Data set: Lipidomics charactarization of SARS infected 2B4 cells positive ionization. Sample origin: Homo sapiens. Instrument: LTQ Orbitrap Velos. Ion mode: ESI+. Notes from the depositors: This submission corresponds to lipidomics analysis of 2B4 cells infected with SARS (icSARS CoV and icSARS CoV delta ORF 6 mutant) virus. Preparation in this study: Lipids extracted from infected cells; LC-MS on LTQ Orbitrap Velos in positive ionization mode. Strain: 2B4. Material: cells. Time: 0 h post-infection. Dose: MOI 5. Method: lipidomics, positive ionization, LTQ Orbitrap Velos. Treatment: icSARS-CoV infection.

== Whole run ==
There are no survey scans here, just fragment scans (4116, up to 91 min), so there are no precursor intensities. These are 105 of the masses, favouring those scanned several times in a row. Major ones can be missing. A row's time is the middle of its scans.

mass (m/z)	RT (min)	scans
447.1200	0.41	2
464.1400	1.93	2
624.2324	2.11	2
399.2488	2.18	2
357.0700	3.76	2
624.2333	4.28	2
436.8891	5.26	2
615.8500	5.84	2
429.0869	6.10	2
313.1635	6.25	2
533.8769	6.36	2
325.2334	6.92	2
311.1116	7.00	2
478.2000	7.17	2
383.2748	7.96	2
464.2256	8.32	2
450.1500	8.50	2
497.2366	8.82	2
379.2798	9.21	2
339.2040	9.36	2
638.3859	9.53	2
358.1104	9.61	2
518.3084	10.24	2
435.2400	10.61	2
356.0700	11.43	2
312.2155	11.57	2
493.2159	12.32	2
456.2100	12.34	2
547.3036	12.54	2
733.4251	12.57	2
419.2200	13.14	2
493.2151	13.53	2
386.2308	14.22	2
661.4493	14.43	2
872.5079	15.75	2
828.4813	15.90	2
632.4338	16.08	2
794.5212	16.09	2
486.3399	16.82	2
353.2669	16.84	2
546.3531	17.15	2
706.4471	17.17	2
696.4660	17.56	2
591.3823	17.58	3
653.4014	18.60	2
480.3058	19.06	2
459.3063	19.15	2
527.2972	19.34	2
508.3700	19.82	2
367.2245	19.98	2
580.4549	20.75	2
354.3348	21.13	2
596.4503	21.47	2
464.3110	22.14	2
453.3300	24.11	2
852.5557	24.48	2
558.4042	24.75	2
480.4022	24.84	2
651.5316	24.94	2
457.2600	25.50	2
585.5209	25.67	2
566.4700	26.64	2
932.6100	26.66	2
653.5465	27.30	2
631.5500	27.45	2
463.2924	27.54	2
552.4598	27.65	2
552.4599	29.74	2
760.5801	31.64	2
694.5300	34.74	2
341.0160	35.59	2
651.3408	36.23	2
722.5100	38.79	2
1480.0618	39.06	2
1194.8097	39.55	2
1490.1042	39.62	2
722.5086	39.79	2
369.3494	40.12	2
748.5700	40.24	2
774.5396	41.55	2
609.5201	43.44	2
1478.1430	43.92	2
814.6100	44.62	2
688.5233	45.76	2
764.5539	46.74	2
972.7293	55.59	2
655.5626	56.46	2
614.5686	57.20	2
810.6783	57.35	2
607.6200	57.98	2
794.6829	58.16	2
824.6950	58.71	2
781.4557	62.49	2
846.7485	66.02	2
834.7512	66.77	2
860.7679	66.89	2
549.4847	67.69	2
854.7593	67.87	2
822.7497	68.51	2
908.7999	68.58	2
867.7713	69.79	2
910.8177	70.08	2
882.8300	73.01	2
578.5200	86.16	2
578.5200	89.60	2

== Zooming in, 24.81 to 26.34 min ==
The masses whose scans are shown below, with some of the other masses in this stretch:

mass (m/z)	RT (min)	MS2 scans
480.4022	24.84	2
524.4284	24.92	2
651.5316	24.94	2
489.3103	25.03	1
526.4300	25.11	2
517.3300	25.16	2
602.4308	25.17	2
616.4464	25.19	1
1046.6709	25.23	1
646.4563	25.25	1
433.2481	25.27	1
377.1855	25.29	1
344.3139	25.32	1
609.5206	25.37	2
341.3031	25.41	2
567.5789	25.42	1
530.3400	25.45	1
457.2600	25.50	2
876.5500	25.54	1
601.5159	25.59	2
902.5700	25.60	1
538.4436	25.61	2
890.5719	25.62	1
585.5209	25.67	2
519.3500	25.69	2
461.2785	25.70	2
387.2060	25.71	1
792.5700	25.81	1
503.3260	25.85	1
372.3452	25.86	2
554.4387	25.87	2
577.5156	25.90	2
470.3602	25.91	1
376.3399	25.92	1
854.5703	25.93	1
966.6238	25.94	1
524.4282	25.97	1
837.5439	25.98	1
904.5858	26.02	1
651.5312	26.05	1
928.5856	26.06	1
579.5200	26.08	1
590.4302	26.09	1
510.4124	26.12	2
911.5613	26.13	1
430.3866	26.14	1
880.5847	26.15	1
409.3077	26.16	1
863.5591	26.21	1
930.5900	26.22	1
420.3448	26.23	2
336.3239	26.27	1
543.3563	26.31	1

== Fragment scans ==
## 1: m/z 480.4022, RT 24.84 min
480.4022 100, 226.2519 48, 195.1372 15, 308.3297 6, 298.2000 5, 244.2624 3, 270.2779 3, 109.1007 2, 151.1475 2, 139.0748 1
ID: Ion formula probably C29H54NO4+.
Peak assignments:
- m/z 480.4022 C29H54NO4+ (precursor)
- m/z 308.3297 C21H42N+
- m/z 298.2000 C16H28NO4+
- m/z 270.2779 C17H36NO+
- m/z 244.2624 C15H34NO+
- m/z 226.2519 C15H32N+
- m/z 195.1372 C12H19O2+

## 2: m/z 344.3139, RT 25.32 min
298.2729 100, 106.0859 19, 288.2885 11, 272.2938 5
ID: Likely formula C20H41NO3 ([M+H]+, ion C20H42NO3+).
Chance of each structure for C20H41NO3 [M+H]+:
- CCCCCCCCCCCCCCCCNC(C(=O)O)C(C)O: 0.17
- not listed: 0.83
Peak assignments:
- m/z 298.2729 C18H36NO2+ (loss of C2H6O)
- m/z 288.2885 C17H38NO2+ (loss of C3H4O)
- m/z 272.2938 C17H38NO+ (loss of C3H4O2)
- m/z 106.0859 C4H12NO2+

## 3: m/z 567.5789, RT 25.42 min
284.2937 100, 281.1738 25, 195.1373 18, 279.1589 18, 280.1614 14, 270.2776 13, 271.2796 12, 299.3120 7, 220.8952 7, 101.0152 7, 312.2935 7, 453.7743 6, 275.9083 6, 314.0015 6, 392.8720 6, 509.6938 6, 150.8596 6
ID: The ion is C36H75N2O2+.
Peak assignments:
- m/z 284.2937 C18H38NO+
- m/z 270.2776 C17H36NO+
- m/z 195.1373 C12H19O2+

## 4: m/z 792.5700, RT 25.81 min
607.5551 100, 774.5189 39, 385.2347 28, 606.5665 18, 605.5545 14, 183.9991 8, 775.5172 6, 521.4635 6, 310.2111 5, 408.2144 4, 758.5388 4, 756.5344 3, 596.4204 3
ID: The ion is C42H83NO10P+.
Peak assignments:
- m/z 183.9991 C3H7NO6P+

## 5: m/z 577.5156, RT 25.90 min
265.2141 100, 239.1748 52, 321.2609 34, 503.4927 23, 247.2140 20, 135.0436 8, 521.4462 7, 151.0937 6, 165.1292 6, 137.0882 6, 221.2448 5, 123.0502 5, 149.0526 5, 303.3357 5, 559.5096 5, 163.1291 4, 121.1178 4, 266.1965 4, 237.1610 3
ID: The ion is C37H69O4+. A better scan would help confirm this.

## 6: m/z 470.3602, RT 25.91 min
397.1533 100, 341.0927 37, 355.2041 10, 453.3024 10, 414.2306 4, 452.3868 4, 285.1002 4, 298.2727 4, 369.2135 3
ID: The ion is C30H48NO3+. A better scan would help confirm this. Much of the strong signal is not assigned to this ion.

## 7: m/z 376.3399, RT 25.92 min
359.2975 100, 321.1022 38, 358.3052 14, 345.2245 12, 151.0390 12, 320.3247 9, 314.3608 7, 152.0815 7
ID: Ion formula probably C21H46NO4+. Much of the strong signal is not assigned to this ion.

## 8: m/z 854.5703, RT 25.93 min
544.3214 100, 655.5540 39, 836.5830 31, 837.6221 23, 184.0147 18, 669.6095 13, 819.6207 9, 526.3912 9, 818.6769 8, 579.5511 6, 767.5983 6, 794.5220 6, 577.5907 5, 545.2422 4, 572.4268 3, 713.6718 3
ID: Ion formula probably C43H85NO13P+. A better scan would help confirm this.
Peak assignments:
- m/z 577.5907 C39H77O2+
- m/z 544.3214 C24H51NO10P+
- m/z 526.3912 C26H56NO9+
- m/z 184.0147 C7H7NO3P+

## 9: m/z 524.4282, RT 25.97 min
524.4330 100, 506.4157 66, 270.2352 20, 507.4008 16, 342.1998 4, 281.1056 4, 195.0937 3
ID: Neutral losses: NH3 to 507.4008.

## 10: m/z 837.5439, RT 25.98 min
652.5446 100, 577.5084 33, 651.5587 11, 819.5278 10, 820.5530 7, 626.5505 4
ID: Ion formula probably C46H79NO10P+. What was isolated is the M+1 isotope of that ion.

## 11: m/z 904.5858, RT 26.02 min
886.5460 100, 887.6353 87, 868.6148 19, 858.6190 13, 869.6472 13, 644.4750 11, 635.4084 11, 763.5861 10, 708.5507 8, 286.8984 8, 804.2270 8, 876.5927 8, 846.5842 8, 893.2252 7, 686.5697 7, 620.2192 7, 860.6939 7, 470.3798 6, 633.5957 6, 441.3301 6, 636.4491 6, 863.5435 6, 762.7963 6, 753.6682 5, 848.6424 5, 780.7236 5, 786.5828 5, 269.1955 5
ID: Ion formula probably C47H87NO13P+. A better scan would help confirm this. Much of the strong signal is not assigned to this ion.

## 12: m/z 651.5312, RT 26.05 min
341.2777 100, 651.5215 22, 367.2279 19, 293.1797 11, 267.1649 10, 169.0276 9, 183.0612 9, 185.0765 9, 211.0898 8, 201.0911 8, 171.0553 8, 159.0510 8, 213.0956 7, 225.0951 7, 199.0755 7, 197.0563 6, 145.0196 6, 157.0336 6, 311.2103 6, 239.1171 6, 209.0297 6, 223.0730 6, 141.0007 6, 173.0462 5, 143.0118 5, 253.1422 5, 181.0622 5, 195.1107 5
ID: The ion is C43H71O4+. A better scan would help confirm this. Much of the strong signal is not assigned to this ion.

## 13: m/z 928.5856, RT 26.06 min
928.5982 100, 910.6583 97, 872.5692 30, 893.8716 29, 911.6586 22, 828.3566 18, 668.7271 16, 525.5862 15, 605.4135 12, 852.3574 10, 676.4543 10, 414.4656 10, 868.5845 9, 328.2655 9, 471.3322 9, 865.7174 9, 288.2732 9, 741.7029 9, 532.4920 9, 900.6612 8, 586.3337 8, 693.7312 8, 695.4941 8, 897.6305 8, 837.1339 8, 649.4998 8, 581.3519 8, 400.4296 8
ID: Ion formula probably C49H87NO13P+. Much of the strong signal is not assigned to this ion.

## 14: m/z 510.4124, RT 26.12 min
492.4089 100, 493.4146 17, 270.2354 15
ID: Ion formula probably C30H56NO5+. A better scan would help confirm this.

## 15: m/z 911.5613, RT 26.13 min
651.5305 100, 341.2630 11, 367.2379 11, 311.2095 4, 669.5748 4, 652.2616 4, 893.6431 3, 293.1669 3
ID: Likely formula C49H83O13P ([M+H]+, ion C49H84O13P+). A better scan would help confirm this.
Peak assignments:
- m/z 367.2379 C21H36O3P+

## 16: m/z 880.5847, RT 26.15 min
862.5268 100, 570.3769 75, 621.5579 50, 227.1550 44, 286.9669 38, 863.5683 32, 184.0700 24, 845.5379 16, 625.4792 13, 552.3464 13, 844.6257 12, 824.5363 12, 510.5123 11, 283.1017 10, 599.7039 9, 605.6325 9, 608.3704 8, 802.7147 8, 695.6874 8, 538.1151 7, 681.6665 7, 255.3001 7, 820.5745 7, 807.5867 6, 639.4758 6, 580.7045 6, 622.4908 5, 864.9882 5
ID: Ion formula probably C45H87NO13P+. A better scan would help confirm this.

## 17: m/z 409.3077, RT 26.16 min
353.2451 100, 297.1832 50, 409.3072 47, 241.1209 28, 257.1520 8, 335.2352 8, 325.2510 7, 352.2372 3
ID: The ion is C28H41O2+.
Peak assignments:
- m/z 409.3072 C28H41O2+ (precursor)
- m/z 353.2451 C24H33O2+ (loss of C4H8)
- m/z 335.2352 C24H31O+ (loss of C4H10O)
- m/z 325.2510 C23H33O+ (loss of C5H8O)
- m/z 297.1832 C20H25O2+
- m/z 257.1520 C17H21O2+
- m/z 241.1209 C16H17O2+

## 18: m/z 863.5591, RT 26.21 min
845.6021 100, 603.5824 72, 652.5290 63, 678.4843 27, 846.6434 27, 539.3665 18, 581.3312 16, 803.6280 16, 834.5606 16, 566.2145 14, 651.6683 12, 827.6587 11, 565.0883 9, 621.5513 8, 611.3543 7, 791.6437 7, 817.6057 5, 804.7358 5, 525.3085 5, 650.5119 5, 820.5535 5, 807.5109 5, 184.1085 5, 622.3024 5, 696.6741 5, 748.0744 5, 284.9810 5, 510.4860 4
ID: Ion formula probably C45H84O13P+. A better scan would help confirm this.

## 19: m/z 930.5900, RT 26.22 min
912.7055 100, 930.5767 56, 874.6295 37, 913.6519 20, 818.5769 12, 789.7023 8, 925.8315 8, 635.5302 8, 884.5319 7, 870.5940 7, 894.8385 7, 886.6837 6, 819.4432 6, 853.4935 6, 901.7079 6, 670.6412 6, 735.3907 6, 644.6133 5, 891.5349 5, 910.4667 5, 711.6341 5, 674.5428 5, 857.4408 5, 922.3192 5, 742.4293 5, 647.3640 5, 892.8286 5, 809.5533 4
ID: Ion formula probably C49H87NO13P+. What was isolated is the M+2 isotope of that ion.

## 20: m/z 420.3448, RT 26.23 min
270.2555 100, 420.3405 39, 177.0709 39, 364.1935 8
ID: Ion formula probably C26H46NO3+.

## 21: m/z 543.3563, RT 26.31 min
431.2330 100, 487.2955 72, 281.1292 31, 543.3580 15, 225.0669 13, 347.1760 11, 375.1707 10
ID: Likely formula C33H51O4P ([M+H]+, ion C33H52O4P+).
Peak assignments:
- m/z 543.3580 C33H52O4P+ (precursor)
- m/z 487.2955 C29H44O4P+ (loss of C4H8)
- m/z 431.2330 C25H36O4P+
- m/z 375.1707 C21H28O4P+
- m/z 347.1760 C20H28O3P+
- m/z 281.1292 C15H22O3P+
- m/z 225.0669 C11H14O3P+

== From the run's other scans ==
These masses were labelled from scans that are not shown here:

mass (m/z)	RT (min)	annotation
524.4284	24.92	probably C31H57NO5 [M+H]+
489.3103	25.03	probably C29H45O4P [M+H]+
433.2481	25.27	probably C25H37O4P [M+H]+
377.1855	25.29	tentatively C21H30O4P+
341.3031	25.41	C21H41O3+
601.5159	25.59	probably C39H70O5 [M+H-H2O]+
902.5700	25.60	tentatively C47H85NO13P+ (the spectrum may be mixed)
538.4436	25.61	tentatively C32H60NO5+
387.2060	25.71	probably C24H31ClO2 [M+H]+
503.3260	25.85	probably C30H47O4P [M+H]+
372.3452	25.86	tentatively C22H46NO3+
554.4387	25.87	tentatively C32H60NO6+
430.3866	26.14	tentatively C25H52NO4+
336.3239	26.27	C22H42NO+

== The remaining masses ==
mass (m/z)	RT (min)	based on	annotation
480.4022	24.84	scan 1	tentatively C29H54NO4+
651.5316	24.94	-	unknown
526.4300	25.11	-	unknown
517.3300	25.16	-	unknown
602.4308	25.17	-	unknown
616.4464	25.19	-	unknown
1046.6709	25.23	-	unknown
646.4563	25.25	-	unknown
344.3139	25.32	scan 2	probably C20H41NO3 [M+H]+
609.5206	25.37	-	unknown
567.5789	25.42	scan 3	C36H75N2O2+
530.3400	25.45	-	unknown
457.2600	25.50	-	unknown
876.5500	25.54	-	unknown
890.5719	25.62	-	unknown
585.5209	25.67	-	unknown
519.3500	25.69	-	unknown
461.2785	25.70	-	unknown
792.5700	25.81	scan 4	C42H83NO10P+
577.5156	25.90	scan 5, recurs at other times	probably C37H69O4+ (perhaps background, or a peak's tail)
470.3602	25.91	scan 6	probably C30H48NO3+ (the spectrum may be mixed)
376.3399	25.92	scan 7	tentatively C21H46NO4+ (the spectrum may be mixed)
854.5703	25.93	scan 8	tentatively C43H85NO13P+
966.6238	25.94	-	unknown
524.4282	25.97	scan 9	unknown
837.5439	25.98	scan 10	perhaps an isotope peak of C46H79NO10P+
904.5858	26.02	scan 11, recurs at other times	tentatively C47H87NO13P+ (the spectrum may be mixed) (perhaps background, or a peak's tail)
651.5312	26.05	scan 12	probably C43H71O4+ (the spectrum may be mixed)
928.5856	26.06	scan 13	tentatively C49H87NO13P+ (the spectrum may be mixed)
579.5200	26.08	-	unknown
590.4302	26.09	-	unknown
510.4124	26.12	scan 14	tentatively C30H56NO5+
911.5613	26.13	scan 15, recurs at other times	probably C49H83O13P [M+H]+ (perhaps background, or a peak's tail)
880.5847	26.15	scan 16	tentatively C45H87NO13P+
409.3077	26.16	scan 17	C28H41O2+
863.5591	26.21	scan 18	tentatively C45H84O13P+
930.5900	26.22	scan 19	perhaps an isotope peak of C49H87NO13P+
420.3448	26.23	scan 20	tentatively C26H46NO3+
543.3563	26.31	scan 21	probably C33H51O4P [M+H]+